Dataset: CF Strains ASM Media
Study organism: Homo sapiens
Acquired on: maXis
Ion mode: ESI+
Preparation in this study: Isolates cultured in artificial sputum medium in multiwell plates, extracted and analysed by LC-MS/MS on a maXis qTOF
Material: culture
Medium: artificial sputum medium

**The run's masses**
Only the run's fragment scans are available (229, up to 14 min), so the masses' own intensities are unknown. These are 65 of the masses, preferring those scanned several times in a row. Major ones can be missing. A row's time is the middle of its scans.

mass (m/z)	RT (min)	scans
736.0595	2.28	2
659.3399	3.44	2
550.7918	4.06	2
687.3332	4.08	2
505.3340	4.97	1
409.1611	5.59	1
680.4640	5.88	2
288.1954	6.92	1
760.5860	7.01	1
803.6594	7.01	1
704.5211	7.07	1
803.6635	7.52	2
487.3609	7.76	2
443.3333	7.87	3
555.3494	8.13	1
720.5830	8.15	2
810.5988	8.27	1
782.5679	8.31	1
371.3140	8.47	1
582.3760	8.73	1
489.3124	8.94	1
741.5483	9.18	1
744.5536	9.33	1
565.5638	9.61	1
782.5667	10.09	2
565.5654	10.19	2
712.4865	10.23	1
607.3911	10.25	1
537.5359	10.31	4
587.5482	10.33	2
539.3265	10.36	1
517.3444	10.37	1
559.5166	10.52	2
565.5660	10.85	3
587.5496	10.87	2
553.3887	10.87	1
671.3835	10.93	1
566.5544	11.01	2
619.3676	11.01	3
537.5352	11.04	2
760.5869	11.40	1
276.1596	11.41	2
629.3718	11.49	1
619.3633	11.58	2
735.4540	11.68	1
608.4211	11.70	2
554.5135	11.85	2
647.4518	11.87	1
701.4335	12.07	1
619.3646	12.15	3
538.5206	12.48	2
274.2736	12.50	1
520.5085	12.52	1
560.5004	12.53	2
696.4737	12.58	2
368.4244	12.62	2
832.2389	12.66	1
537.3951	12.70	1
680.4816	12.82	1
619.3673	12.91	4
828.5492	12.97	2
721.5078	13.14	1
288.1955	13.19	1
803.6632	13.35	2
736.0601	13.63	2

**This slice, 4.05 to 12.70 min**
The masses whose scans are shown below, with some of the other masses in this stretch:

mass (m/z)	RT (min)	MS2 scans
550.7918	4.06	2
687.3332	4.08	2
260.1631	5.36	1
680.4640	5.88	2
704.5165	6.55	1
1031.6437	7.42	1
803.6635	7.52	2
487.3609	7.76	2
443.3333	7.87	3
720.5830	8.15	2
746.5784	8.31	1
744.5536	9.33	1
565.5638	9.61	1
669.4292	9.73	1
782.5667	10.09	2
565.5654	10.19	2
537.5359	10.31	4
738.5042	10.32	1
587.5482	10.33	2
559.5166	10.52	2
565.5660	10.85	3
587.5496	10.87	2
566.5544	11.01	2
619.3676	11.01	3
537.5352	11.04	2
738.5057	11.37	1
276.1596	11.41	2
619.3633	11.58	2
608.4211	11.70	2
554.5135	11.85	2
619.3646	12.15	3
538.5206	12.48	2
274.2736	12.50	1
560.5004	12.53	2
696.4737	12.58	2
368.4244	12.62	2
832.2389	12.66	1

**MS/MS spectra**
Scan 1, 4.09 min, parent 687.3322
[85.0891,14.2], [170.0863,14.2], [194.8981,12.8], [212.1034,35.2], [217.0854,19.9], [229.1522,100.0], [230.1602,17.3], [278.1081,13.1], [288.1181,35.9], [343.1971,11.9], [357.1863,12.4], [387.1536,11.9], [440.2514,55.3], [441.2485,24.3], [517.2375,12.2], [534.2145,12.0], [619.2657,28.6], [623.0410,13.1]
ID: Neutral losses: C5H8 to 619.2657.

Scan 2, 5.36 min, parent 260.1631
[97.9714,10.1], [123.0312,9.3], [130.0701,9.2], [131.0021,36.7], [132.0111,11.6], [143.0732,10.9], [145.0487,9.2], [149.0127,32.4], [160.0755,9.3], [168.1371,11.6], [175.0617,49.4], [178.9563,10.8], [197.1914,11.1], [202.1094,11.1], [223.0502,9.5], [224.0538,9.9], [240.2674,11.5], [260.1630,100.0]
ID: The ion is C16H22NO2+. This scan alone may not settle the call.

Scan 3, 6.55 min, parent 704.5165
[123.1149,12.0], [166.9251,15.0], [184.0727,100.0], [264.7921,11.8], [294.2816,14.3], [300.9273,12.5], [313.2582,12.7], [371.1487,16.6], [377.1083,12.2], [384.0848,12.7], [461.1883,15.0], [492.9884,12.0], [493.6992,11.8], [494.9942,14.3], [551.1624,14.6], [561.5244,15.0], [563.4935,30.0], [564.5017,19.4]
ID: Best ion formula, uncertain: C38H75NO8P+. This scan alone may not settle the call.

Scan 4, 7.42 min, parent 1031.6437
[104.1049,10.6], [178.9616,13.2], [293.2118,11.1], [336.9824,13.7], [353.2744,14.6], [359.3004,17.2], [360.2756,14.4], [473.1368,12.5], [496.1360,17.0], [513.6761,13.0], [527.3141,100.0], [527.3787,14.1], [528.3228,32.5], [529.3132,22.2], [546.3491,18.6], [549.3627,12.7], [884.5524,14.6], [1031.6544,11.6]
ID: Best ion formula, uncertain: C52H96NaO18+. This scan alone may not settle the call. Much of the strong signal is not assigned to this ion.

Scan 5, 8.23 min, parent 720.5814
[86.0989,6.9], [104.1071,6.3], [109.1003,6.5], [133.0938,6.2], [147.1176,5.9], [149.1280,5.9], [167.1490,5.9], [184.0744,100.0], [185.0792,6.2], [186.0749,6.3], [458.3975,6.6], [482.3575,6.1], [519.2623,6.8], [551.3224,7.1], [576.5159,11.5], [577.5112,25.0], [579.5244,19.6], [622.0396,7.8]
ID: Small ions: 149.1280 C6H17N2O2+, 147.1176 C11H15+, 104.1071 C5H14NO+.

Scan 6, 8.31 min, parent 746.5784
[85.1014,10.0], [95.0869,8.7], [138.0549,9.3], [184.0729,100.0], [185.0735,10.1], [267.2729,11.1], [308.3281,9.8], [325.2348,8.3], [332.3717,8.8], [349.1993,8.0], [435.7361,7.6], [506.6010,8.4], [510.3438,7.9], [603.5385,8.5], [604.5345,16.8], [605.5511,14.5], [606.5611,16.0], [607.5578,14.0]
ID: Small ions: 95.0869 C7H11+, 85.1014 C6H13+.

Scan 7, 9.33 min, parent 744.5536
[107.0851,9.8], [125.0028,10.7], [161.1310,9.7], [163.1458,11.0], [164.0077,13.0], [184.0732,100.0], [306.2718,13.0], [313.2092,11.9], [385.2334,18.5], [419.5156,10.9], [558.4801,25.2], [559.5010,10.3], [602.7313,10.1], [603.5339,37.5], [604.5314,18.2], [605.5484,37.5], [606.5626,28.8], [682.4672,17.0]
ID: Best ion formula, uncertain: C41H79NO8P+. Likely class: Glycerophospholipids.
Peaks: m/z 107.0851 C8H11+ | m/z 184.0732 C5H15NO4P+ | m/z 385.2334 C17H38O7P+ | m/z 603.5339 C39H71O4+ | m/z 604.5314 C38H70NO4+ | m/z 605.5484 C39H73O4+

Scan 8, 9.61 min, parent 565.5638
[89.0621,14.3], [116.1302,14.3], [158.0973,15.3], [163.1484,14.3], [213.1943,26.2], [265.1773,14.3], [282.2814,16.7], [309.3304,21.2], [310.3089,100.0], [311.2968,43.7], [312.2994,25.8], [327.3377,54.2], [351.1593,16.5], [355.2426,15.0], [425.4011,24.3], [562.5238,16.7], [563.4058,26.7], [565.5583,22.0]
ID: Best ion formula, uncertain: C36H73N2O2+. This spectrum alone may not be enough to confirm it.

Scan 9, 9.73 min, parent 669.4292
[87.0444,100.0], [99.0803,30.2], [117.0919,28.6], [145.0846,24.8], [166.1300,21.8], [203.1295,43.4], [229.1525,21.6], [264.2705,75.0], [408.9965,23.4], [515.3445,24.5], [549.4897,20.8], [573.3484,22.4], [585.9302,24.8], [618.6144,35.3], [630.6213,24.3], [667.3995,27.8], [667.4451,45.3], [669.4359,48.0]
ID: Small ions: 117.0919 C6H13O2+, 87.0444 C4H7O2+.

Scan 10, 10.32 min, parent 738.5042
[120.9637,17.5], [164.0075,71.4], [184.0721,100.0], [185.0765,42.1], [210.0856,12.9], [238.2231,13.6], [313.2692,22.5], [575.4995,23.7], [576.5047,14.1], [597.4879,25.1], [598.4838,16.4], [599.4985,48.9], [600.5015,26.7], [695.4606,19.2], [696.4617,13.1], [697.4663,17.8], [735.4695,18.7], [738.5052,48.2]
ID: Best ion formula, uncertain: C39H74NNaO8P+. Likely class: Glycerophospholipids.
Peaks: m/z 164.0075 C2H8NNaO4P+ | m/z 599.4985 C37H68NaO4+ | m/z 695.4606 C37H69NaO8P+ (loss of C2H5N) | m/z 696.4617 C36H68NNaO8P+ (loss of C3H6) | m/z 738.5052 precursor

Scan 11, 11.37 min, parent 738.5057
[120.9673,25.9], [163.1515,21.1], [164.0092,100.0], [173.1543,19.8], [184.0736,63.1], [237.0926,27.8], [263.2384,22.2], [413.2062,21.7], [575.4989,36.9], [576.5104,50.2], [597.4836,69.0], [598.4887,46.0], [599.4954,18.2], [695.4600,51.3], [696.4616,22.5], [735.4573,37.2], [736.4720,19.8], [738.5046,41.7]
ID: Best ion formula, uncertain: C39H74NNaO8P+.
Peaks: m/z 120.9673 C2H2O4P+ | m/z 164.0092 C2H8NNaO4P+ | m/z 173.1543 C10H21O2+ | m/z 237.0926 C16H13O2+ | m/z 263.2384 C18H31O+ | m/z 597.4836 C37H66NaO4+ | m/z 598.4887 C33H70NNaO4P+ | m/z 695.4600 C37H69NaO8P+ (loss of C2H5N) | m/z 738.5046 precursor

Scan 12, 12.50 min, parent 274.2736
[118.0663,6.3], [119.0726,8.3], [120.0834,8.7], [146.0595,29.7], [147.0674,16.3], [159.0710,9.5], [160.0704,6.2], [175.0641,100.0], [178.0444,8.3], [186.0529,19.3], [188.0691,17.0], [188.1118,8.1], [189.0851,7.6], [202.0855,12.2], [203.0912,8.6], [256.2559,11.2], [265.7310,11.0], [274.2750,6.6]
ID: Best ion formula, uncertain: C16H36NO2+. This scan alone may not settle the call. Much of the strong signal is not assigned to this ion.

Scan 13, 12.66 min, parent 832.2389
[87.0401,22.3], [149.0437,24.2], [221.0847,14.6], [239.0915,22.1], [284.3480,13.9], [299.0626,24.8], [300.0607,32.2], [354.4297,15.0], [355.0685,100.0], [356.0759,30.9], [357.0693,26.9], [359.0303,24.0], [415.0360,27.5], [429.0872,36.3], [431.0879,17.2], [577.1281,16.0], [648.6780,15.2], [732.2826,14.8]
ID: Reads as siloxane background ion. This scan alone may not settle the call.

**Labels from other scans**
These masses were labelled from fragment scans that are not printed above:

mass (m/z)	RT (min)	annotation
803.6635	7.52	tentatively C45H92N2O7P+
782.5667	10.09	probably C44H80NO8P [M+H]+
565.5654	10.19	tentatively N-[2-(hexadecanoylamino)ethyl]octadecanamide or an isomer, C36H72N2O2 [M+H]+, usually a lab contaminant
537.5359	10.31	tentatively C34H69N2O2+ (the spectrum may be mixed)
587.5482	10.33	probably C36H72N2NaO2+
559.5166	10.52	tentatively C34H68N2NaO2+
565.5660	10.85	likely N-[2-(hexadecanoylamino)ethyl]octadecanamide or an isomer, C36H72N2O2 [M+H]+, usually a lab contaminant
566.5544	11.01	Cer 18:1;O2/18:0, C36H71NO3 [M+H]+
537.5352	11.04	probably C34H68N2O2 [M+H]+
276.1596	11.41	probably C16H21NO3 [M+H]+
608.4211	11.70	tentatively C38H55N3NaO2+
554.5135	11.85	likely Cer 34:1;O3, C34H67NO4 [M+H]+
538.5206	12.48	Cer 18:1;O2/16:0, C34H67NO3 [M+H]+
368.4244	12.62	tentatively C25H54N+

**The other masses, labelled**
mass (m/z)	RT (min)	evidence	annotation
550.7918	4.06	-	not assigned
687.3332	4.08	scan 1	not assigned
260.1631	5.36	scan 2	probably C16H22NO2+
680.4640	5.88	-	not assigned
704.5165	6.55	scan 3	tentatively C38H75NO8P+
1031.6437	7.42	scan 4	tentatively C52H96NaO18+ (the spectrum may be mixed)
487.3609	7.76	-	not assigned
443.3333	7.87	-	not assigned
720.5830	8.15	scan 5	not assigned
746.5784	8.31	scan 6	not assigned
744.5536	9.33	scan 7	tentatively C41H79NO8P+
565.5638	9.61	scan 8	tentatively C36H73N2O2+
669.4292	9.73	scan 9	not assigned
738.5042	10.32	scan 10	tentatively C39H74NNaO8P+
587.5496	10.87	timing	probably [M+Na]+ of the molecule that gives 565.5660 (likely N-[2-(hexadecanoylamino)ethyl]octadecanamide or an isomer), usually a lab contaminant
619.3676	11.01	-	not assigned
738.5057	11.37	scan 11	tentatively C39H74NNaO8P+
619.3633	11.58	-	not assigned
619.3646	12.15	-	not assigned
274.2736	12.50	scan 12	tentatively C16H36NO2+ (the spectrum may be mixed)
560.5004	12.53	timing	probably [M+Na]+ of the molecule that gives 538.5206 (Cer 18:1;O2/16:0)
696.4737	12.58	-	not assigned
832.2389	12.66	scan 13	probably a siloxane background ion

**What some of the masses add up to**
- At 10.85 min, 2 masses probably come from one molecule, likely N-[2-(hexadecanoylamino)ethyl]octadecanamide or an isomer (C36H72N2O2), usually a lab contaminant: 565.5660 [M+H]+ and 587.5496 [M+Na]+.
- At 12.48 min, 2 masses probably come from one molecule, Cer 18:1;O2/16:0 (C34H67NO3): 538.5206 [M+H]+ and 560.5004 [M+Na]+.